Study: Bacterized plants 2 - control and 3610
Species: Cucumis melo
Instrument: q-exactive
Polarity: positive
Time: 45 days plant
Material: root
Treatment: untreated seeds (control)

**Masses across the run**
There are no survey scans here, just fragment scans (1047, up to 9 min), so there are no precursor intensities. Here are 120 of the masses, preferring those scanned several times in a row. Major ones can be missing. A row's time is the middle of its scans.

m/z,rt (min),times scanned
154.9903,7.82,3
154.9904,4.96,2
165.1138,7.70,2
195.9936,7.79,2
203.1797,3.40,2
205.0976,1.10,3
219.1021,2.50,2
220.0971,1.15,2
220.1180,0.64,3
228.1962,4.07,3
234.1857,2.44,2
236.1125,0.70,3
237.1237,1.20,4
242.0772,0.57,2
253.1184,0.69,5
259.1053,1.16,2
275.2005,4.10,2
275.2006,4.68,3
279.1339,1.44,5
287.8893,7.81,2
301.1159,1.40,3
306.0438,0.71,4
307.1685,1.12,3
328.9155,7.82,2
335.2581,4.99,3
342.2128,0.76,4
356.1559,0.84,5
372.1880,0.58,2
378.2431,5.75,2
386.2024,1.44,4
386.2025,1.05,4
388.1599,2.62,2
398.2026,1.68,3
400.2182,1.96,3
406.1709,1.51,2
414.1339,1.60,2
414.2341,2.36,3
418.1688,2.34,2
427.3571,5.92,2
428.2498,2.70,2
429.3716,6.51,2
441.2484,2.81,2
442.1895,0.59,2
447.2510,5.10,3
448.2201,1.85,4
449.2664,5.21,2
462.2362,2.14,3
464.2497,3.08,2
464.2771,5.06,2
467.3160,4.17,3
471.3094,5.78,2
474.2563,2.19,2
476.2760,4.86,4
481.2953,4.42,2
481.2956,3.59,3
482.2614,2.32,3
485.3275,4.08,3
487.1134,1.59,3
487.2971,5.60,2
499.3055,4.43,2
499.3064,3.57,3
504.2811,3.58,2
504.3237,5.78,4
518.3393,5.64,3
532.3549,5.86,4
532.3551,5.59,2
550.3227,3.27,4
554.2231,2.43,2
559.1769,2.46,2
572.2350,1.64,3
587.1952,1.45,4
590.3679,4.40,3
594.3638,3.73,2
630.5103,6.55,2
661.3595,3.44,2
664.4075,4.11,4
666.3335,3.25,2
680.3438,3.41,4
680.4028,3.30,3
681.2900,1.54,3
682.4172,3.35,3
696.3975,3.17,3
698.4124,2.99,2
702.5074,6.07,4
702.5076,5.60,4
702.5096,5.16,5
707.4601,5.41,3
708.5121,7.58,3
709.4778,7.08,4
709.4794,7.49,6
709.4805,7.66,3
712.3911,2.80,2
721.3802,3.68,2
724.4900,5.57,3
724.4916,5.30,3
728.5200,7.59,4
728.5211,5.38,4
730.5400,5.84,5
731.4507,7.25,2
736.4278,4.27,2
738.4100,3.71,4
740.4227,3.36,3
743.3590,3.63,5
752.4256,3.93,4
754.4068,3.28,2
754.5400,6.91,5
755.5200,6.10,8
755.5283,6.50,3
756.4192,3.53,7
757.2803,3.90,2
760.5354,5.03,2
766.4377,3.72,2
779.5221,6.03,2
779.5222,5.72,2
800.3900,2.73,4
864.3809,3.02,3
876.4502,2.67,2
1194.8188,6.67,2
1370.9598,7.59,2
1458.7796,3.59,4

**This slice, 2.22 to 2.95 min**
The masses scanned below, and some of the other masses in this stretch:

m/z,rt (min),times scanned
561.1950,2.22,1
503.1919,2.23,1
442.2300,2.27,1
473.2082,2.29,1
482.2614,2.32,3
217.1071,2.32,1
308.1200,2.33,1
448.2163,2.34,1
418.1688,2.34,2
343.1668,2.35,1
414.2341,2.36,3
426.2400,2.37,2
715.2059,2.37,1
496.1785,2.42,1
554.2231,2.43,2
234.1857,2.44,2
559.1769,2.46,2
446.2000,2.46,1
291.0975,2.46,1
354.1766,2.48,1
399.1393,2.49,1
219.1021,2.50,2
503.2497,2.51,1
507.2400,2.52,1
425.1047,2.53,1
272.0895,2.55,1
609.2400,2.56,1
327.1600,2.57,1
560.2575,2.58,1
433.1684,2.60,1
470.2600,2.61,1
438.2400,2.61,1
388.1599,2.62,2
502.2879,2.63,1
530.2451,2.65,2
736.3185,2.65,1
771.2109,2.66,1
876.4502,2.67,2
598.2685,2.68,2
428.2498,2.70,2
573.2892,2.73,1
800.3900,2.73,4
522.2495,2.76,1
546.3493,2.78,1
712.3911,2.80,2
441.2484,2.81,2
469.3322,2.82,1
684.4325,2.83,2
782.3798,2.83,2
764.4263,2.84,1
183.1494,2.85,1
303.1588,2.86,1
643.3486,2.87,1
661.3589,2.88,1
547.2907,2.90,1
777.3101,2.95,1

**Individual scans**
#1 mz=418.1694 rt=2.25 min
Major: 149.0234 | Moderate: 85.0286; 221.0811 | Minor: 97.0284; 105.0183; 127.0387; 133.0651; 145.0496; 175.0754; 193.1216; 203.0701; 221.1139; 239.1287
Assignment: Ion C18H28NO10+, likely [M+NH4]+ of C18H24O10; structure open.
Peaks: 85.0286 C4H5O2+; 105.0183 C3H5O4+; 127.0387 C6H7O3+; 145.0496 C6H9O4+; 149.0234 C8H5O3+; 203.0701 C12H11O3+; 221.0811 C12H13O4+; 239.1287 C13H19O4+

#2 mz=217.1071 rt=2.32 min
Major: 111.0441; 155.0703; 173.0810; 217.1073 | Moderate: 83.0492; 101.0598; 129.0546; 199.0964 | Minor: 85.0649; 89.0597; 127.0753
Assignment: Tentatively Lactone G (AA-DEG), O=C1CCCCC(=O)OCCOCCO1 (C10H16O5, [M+H]+).
Peaks: 83.0492 C5H7O+; 89.0597 C4H9O2+; 101.0598 C5H9O2+; 111.0441 C6H7O2+; 127.0753 C7H11O2+ (loss of C3H6O3); 129.0546 C6H9O3+ (loss of C4H8O2); 155.0703 C8H11O3+ (loss of C2H6O2); 173.0810 C8H13O4+ (loss of C2H4O); 199.0964 C10H15O4+ (loss of H2O); 217.1073 C10H17O5+ precursor
Candidates for C10H16O5 [M+H]+, with the chance of each: Lactone G (AA-DEG), O=C1CCCCC(=O)OCCOCCO1 0.62; something else 0.38

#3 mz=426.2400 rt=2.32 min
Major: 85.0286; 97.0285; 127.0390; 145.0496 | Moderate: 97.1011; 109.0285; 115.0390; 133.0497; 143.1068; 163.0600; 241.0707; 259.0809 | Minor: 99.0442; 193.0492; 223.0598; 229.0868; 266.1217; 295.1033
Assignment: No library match. Ranked ion formulas (unconfirmed): C22H37NO5P+, score 0.67; C24H32N3O4+, score 0.23. Top candidate: [M+H]+ of C22H36NO5P. Assuming C22H37NO5P+: fragment formulas: 143.1068 C8H15O2+, 109.0285 C6H5O2+, 99.0442 C5H7O2+, 97.1011 C7H13+, 97.0285 C5H5O2+, 85.0286 C4H5O2+.

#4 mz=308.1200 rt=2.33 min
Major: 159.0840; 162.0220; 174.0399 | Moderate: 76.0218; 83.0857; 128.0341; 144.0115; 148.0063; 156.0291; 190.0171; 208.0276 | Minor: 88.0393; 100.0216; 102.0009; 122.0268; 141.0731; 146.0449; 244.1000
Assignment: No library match. No confident formula. By mass alone: 128.0341 C5H6NO3+, 88.0393 C3H6NO2+, 83.0857 C6H11+.

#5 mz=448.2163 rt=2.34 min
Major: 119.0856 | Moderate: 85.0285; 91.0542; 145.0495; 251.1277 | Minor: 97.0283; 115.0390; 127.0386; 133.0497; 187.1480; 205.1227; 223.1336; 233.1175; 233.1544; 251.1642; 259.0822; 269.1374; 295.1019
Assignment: Ion C20H34NO10+, likely [M+NH4]+ of C20H30O10; structure open. Likely class: Organooxygen compounds.
Peaks: 85.0285 C4H5O2+; 91.0542 C7H7+; 97.0283 C5H5O2+; 115.0390 C5H7O3+; 119.0856 C9H11+; 127.0386 C6H7O3+; 133.0497 C5H9O4+; 145.0495 C6H9O4+; 187.1480 C14H19+; 205.1227 C13H17O2+; 223.1336 C13H19O3+; 233.1175 C14H17O3+; 233.1544 C15H21O2+; 251.1277 C14H19O4+; 251.1642 C15H23O3+; 259.0822 C11H15O7+; 269.1374 C14H21O5+; 295.1019 C11H19O9+

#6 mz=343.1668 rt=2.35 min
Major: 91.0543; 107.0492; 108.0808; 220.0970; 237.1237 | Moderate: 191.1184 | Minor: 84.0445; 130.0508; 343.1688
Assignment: Ion C19H23N2O4+, likely [M+H]+ of C19H22N2O4; structure open.
Peaks: 84.0445 C4H6NO+; 91.0543 C7H7+; 107.0492 C7H7O+; 108.0808 C7H10N+; 130.0508 C5H8NO3+; 191.1184 C11H15N2O+; 220.0970 C12H14NO3+; 237.1237 C12H17N2O3+; 343.1688 C19H23N2O4+ precursor
Candidates for C19H22N2O4 [M+H]+, with the chance of each: O=C(CCC(NCc1ccccc1O)C(=O)O)NCc1ccccc1 (in silico) 0.13; something else 0.87

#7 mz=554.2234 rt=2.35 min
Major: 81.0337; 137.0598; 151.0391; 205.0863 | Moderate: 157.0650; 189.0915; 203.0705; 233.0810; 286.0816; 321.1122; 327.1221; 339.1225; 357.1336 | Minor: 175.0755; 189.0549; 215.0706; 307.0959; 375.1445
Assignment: Ion C26H36NO12+, likely [M+NH4]+ of C26H32O12; structure open.
Peaks: 81.0337 C5H5O+; 137.0598 C8H9O2+; 151.0391 C8H7O3+; 157.0650 C11H9O+; 189.0549 C11H9O3+; 189.0915 C12H13O2+; 203.0705 C12H11O3+; 205.0863 C12H13O3+; 215.0706 C13H11O3+; 233.0810 C13H13O4+; 327.1221 C19H19O5+; 357.1336 C20H21O6+; 375.1445 C20H23O7+
Candidates for C26H32O12 [M+NH4]+, with the chance of each: 1-Hydroxypinoresinol 1-O-glucoside, COc1cc(C2OCC3(OC4OC(CO)C(O)C(O)C4O)C(c4ccc(O)c(OC)c4)OCC23)ccc1O 0.28; COc1cc(C2OCC(C(=O)c3ccc(OC4OC(CO)C(O)C(O)C4O)c(OC)c3)C2CO)ccc1O 0.10; 4beta-[(beta-glucopyranosyl)hydroxy]-pinoresinol, COc1cc(C2OC(OC3OC(CO)C(O)C(O)C3O)C3C(c4ccc(O)c(OC)c4)OCC23)ccc1O 0.04; COc1cc(C(=O)C2COC(c3ccc(OC4OC(CO)C(O)C(O)C4O)c(OC)c3)C2CO)ccc1O 0.04; something else 0.54

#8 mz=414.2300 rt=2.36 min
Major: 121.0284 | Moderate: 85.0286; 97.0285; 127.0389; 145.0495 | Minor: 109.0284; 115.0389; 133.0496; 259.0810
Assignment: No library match. Ranked ion formulas (unconfirmed): C24H32NO5+, score 0.35. By mass alone: 115.0389 C5H7O3+, 97.0285 C5H5O2+, 85.0286 C4H5O2+.

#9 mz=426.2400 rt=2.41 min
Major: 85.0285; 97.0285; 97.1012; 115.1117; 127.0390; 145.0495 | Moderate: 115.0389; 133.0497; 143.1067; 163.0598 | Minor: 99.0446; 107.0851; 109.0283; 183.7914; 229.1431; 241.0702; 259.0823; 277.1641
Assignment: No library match. Ranked ion formulas (unconfirmed): C22H37NO5P+, score 0.39; C24H32N3O4+, score 0.23. By mass alone: 143.1067 C8H15O2+, 127.0390 C6H7O3+, 115.1117 C7H15O+, 115.0389 C5H7O3+, 99.0446 C5H7O2+, 97.1012 C7H13+, 97.0285 C5H5O2+, 85.0285 C4H5O2+.

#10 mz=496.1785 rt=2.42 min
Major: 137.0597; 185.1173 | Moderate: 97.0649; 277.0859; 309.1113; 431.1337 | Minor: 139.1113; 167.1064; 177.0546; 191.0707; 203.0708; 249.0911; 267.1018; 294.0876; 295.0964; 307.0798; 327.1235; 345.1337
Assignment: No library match. Ranked ion formulas (unconfirmed): C27H30NO6S+, score 0.15; C21H31NNaO11+, score 0.12. By mass alone: 97.0649 C6H9O+.

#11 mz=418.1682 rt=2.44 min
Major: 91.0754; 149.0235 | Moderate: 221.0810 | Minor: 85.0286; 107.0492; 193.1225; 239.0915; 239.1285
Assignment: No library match. Ranked ion formulas (unconfirmed): C22H28NO5S+, score 0.77. Top candidate: [M+H]+ of C22H27NO5S. Assuming C22H28NO5S+: assigned ions: 239.0915 C12H15O5+, 221.0810 C12H13O4+, 149.0235 C8H5O3+, 91.0754 C4H11O2+.

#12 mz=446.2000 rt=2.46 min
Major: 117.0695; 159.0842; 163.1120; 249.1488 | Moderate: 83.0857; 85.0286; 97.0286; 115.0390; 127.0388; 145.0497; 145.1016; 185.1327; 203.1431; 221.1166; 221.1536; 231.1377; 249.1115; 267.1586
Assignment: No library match. Ranked ion formulas (unconfirmed): C24H32NO5S+, score 0.80. Assuming C24H32NO5S+: assigned ions: 267.1586 C15H23O4+, 249.1488 C15H21O3+, 249.1115 C14H17O4+, 231.1377 C15H19O2+, 221.1536 C14H21O2+, 221.1166 C13H17O3+, 203.1431 C14H19O+, 185.1327 C14H17+, 163.1120 C11H15O+, 159.0842 C8H15OS+, 145.1016 C11H13+, 145.0497 C6H9O4+, 127.0388 C6H7O3+, 117.0695 C9H9+, 115.0390 C5H7O3+, 97.0286 C5H5O2+, 85.0286 C4H5O2+, 83.0857 C6H11+.

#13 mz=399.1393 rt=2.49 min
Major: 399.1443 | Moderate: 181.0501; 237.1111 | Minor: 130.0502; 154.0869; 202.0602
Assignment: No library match. No confident formula. By mass alone: 154.0869 C8H12NO2+, 130.0502 C5H8NO3+.

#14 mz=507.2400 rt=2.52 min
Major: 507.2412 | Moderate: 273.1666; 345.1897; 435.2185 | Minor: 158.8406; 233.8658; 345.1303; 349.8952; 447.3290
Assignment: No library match. Ranked ion formulas (unconfirmed): C25H40NaO7S+, score 0.12.

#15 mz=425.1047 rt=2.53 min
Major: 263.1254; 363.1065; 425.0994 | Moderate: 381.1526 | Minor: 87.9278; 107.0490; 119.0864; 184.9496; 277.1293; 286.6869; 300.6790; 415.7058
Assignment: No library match. Ranked ion formulas (unconfirmed): C17H22NaO11+, score 0.14.

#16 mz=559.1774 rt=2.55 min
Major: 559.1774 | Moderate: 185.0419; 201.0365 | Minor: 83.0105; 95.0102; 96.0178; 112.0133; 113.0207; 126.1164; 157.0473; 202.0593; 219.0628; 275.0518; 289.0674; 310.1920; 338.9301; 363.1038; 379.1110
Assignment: Elutes with scan 7, and together they fit one molecule, C26H32O12, as [M+NH4]+ there and [M+Na]+ here. That would make the ion C26H32NaO12+.
Peaks: 83.0105 C2H4NaO2+; 95.0102 C3H4NaO2+; 113.0207 C3H6NaO3+; 157.0473 C5H10NaO4+; 185.0419 C6H10NaO5+; 201.0365 C6H10NaO6+; 219.0628 C10H12NaO4+; 275.0518 C12H12NaO6+; 289.0674 C13H14NaO6+; 363.1038 C16H20NaO8+; 559.1774 C26H32NaO12+ precursor
Candidates for C26H32O12 [M+Na]+, with the chance of each: 1-Hydroxypinoresinol 1-O-glucoside, COc1cc(C2OCC3(OC4OC(CO)C(O)C(O)C4O)C(c4ccc(O)c(OC)c4)OCC23)ccc1O 0.08; COc1cc(C(=O)C(CO)Oc2ccc(C=CCOC3OC(CO)C(O)C(O)C3O)cc2OC)ccc1O (in silico) 0.08; something else 0.84

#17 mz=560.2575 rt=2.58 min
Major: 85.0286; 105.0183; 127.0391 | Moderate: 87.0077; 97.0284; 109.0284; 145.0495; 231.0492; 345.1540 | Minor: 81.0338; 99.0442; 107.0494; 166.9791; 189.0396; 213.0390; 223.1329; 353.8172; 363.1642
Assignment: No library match. No confident formula. By mass alone: 127.0391 C6H7O3+, 109.0284 C6H5O2+, 107.0494 C7H7O+, 105.0183 C3H5O4+, 99.0442 C5H7O2+, 97.0284 C5H5O2+, 87.0077 C3H3O3+, 85.0286 C4H5O2+, 81.0338 C5H5O+.

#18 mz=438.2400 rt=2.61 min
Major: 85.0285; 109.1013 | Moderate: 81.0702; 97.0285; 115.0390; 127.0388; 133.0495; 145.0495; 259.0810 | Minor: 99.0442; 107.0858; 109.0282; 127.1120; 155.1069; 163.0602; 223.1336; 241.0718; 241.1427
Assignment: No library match. Ranked ion formulas (unconfirmed): C25H32N3O4+, score 0.33; C23H37NO5P+, score 0.12. By mass alone: 115.0390 C5H7O3+, 109.1013 C8H13+, 97.0285 C5H5O2+, 85.0285 C4H5O2+, 81.0702 C6H9+.

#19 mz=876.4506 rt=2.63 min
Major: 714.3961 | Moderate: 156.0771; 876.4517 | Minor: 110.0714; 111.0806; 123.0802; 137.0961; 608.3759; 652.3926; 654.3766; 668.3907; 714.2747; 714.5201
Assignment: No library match. No confident formula. Neutral losses: C6H10O5 to 714.3961. By mass alone: 111.0806 C7H11O+.

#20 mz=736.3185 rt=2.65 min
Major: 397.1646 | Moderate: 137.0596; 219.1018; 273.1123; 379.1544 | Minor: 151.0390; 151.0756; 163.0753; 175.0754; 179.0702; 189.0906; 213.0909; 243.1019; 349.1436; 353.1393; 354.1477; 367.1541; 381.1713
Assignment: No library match. Ranked ion formulas (unconfirmed): C36H50NO15+, score 0.53. Top candidate: [M+NH4]+ of C36H46O15. Assuming C36H50NO15+: fragments: 397.1646 C23H25O6+, 379.1544 C23H23O5+, 367.1541 C22H23O5+, 273.1123 C16H17O4+, 243.1019 C15H15O3+, 219.1018 C13H15O3+, 213.0909 C14H13O2+, 189.0906 C12H13O2+, 163.0753 C10H11O2+, 137.0596 C8H9O2+.

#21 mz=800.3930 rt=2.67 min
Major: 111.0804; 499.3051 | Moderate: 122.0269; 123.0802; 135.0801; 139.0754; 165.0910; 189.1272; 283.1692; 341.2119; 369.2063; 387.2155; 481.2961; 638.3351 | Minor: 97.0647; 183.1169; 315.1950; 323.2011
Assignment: Ion C39H62NO14S+, likely [M+H]+ of C39H61NO14S; structure open. Likely class: Steroids and steroid derivatives.
Peaks: 97.0647 C6H9O+; 111.0804 C7H11O+; 122.0269 C3H8NO2S+; 123.0802 C8H11O+; 135.0801 C9H11O+; 139.0754 C8H11O2+; 165.0910 C10H13O2+; 183.1169 C14H15+; 189.1272 C13H17O+; 283.1692 C19H23O2+; 315.1950 C20H27O3+; 323.2011 C22H27O2+; 341.2119 C22H29O3+; 369.2063 C23H29O4+; 499.3051 C30H43O6+; 638.3351 C33H52NO9S+
Candidates for C39H61NO14S [M+H]+, with the chance of each: CC1(C)C(=O)C(OC2OC(CO)C(O)C(O)C2O)CC2C1=CCC1C2(C)C(=O)CC2(C)C(C(C)(O)C(=O)CC(SCC(N)C(=O)O)C(C)(C)O)C(O)CC12C (in silico) 0.14; something else 0.86

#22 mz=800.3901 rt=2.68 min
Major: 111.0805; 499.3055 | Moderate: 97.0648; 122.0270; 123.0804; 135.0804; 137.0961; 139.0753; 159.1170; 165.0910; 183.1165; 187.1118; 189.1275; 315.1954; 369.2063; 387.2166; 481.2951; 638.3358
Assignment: Ion C39H62NO14S+, likely [M+H]+ of C39H61NO14S; structure open. Likely class: Steroids and steroid derivatives.
Peaks: 97.0648 C6H9O+; 111.0805 C7H11O+; 122.0270 C3H8NO2S+; 123.0804 C8H11O+; 135.0804 C9H11O+; 137.0961 C9H13O+; 139.0753 C8H11O2+; 159.1170 C12H15+; 165.0910 C10H13O2+; 183.1165 C14H15+; 187.1118 C13H15O+; 189.1275 C13H17O+; 315.1954 C20H27O3+; 369.2063 C23H29O4+; 387.2166 C23H31O5+; 481.2951 C30H41O5+; 499.3055 C30H43O6+; 638.3358 C33H52NO9S+
Candidates for C39H61NO14S [M+H]+, with the chance of each: CC1(C)C(=O)C(OC2OC(CO)C(O)C(O)C2O)CC2C1=CCC1C2(C)C(=O)CC2(C)C(C(C)(O)C(=O)CC(SCC(N)C(=O)O)C(C)(C)O)C(O)CC12C (in silico) 0.14; something else 0.86

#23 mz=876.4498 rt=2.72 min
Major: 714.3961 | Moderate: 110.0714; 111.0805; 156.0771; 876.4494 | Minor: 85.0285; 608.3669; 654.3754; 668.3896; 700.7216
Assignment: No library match. No confident formula. Neutral losses: C6H10O5 to 714.3961. By mass alone: 111.0805 C7H11O+.

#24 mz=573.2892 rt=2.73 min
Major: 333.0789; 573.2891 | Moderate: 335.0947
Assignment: Ion C26H46NaO12+, likely [M+Na]+ of C26H46O12; structure open.
Peaks: 333.0789 C11H18NaO10+; 335.0947 C11H20NaO10+; 573.2891 C26H46NaO12+ precursor

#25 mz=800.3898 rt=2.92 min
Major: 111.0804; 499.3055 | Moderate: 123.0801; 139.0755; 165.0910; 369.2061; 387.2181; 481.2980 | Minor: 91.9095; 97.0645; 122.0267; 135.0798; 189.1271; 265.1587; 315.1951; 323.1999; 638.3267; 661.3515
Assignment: Tentative composition C39H62NO14S+.
Peaks: 97.0645 C6H9O+; 111.0804 C7H11O+; 122.0267 C3H8NO2S+; 123.0801 C8H11O+; 135.0798 C9H11O+; 139.0755 C8H11O2+; 165.0910 C10H13O2+; 189.1271 C13H17O+; 265.1587 C19H21O+; 315.1951 C20H27O3+; 323.1999 C22H27O2+; 369.2061 C23H29O4+; 481.2980 C27H45O5S+; 499.3055 C30H43O6+

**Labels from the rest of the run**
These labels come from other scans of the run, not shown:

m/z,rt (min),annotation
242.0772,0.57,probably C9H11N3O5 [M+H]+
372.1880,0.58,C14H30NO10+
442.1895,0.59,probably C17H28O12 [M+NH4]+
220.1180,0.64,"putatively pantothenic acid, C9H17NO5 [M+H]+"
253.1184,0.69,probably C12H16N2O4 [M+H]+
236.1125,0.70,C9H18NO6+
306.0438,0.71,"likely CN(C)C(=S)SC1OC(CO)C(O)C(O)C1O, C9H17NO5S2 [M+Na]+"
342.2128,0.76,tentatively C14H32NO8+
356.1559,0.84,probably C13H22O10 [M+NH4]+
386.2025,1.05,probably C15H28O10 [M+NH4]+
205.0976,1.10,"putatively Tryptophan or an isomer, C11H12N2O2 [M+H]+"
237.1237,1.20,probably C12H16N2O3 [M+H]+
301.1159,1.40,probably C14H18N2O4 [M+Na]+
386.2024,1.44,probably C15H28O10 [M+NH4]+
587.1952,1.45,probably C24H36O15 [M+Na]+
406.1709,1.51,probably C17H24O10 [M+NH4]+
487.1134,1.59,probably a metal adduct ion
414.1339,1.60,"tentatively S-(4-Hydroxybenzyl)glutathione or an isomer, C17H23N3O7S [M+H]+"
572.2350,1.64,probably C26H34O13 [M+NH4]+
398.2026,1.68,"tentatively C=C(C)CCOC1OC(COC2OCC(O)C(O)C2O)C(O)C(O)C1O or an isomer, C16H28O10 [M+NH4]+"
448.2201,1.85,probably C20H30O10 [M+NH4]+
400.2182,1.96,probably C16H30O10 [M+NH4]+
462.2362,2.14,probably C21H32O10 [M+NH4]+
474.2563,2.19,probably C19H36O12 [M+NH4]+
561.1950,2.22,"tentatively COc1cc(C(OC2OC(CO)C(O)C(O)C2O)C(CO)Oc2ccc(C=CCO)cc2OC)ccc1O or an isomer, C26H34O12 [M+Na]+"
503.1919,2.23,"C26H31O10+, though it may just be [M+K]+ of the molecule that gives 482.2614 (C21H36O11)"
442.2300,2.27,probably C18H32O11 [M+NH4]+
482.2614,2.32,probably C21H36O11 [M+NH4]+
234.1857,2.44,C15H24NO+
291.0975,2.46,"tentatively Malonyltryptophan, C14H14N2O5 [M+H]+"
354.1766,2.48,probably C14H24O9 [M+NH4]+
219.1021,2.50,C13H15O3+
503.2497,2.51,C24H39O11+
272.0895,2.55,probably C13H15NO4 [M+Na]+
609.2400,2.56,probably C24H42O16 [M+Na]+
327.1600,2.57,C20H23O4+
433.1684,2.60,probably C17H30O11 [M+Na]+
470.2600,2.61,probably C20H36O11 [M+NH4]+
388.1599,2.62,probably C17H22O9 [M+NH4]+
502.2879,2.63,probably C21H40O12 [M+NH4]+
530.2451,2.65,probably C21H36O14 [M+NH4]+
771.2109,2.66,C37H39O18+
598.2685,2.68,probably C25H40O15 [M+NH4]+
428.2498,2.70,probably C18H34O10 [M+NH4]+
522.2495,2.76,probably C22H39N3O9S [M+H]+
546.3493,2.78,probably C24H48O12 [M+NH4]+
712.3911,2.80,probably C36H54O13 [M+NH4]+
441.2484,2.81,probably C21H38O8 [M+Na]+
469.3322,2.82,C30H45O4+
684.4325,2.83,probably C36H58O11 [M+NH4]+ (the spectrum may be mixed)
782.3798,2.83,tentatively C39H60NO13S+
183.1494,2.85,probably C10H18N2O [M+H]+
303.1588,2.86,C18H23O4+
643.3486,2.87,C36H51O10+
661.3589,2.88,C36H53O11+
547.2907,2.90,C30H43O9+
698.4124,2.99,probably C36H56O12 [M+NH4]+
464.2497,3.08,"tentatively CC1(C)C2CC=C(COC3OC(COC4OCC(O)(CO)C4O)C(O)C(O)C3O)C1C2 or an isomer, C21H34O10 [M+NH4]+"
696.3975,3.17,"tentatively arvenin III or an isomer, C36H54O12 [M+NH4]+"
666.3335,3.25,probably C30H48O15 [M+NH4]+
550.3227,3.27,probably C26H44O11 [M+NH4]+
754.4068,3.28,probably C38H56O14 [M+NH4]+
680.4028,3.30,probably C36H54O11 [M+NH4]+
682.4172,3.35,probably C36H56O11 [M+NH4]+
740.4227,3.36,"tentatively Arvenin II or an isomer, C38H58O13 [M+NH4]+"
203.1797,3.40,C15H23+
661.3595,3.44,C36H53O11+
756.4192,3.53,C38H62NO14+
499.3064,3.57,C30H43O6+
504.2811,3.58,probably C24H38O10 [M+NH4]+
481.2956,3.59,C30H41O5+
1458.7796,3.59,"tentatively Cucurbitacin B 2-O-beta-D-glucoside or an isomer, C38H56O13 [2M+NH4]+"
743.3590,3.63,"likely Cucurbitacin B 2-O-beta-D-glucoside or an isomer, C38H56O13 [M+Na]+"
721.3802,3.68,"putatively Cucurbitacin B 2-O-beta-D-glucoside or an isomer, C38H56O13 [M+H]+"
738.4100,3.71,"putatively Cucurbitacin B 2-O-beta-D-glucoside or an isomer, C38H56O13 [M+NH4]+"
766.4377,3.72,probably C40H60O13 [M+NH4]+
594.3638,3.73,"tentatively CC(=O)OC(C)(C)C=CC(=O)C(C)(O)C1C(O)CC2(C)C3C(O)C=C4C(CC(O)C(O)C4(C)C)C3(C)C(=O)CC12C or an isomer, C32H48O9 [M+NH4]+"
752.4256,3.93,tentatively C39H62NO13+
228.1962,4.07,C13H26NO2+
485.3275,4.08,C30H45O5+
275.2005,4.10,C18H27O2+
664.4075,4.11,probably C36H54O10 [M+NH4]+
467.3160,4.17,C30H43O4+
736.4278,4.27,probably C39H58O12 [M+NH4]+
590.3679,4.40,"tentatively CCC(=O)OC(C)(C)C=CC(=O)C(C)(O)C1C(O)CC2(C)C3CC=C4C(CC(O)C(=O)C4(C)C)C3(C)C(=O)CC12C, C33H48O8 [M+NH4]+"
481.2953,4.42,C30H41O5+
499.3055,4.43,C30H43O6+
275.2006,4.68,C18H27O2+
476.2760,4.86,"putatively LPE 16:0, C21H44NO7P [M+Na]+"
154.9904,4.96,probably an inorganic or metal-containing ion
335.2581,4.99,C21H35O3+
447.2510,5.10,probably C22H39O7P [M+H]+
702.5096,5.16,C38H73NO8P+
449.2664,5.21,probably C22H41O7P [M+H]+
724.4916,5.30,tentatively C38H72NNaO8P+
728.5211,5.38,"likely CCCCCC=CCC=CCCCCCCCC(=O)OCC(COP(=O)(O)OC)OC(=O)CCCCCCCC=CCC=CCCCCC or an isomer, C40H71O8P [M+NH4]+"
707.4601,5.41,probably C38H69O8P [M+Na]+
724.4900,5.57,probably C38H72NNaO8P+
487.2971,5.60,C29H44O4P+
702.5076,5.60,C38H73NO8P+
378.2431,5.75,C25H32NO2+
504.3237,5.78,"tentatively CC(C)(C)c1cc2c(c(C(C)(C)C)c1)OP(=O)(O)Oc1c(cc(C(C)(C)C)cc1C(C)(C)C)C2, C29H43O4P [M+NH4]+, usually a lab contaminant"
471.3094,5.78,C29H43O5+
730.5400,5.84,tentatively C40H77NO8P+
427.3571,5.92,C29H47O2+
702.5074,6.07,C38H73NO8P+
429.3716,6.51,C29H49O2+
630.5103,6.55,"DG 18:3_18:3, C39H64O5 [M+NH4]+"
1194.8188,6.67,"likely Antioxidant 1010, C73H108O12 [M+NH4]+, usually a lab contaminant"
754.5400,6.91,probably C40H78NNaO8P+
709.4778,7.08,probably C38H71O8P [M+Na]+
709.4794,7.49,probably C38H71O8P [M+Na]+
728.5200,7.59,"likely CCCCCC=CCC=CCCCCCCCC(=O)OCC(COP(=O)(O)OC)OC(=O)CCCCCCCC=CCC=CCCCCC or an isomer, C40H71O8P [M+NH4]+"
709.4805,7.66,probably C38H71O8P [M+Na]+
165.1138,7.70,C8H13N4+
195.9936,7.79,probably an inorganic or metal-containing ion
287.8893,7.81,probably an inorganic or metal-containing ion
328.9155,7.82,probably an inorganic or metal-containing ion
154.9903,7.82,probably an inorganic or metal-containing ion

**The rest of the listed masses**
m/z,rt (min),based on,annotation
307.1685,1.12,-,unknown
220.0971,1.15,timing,probably [M+H-NH3]+ of the molecule that gives 237.1237 (C12H16N2O3)
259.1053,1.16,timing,probably [M+Na]+ of the molecule that gives 237.1237 (C12H16N2O3)
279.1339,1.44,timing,probably [M+H]+ of the molecule that gives 301.1159 (C14H18N2O4)
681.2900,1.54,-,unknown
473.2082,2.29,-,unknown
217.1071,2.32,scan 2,"tentatively Lactone G (AA-DEG), C10H16O5 [M+H]+, usually a lab contaminant"
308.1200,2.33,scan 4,unknown
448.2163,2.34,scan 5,probably C20H30O10 [M+NH4]+
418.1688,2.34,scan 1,probably C18H24O10 [M+NH4]+
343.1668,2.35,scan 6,probably C19H22N2O4 [M+H]+
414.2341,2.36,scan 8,unknown
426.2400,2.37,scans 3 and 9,unknown
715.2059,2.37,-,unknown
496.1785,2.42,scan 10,unknown
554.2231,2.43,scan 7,probably C26H32O12 [M+NH4]+
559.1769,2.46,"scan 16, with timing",probably [M+Na]+ of the molecule that gives 554.2231 (C26H32O12)
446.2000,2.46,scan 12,unknown
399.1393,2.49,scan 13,unknown
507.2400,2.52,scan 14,unknown
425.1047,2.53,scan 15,unknown
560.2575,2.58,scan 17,unknown
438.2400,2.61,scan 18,unknown
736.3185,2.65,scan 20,unknown
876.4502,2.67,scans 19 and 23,unknown
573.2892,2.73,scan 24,probably C26H46O12 [M+Na]+
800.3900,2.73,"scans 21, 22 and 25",probably C39H61NO14S [M+H]+
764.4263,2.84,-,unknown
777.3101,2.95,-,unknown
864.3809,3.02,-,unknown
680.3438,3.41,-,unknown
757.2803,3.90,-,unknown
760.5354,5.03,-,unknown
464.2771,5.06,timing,probably [M+NH4]+ of the molecule that gives 447.2510 (C22H39O7P)
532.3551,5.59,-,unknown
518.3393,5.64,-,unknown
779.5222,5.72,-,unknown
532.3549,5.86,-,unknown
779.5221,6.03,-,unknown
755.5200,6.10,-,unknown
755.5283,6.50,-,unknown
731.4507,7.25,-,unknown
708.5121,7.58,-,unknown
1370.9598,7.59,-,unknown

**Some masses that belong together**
- At 1.20 min, 3 masses probably come from one molecule, C12H16N2O3: 237.1237 [M+H]+, 259.1053 [M+Na]+ and 220.0971 [M+H-NH3]+.
- At 1.40 min, 2 masses probably come from one molecule, C14H18N2O4: 301.1159 [M+Na]+ and 279.1339 [M+H]+.
- At 2.43 min, 2 masses probably come from one molecule, C26H32O12: 554.2231 [M+NH4]+ and 559.1769 [M+Na]+.
- At 5.10 min, 2 masses probably come from one molecule, C22H39O7P: 447.2510 [M+H]+ and 464.2771 [M+NH4]+.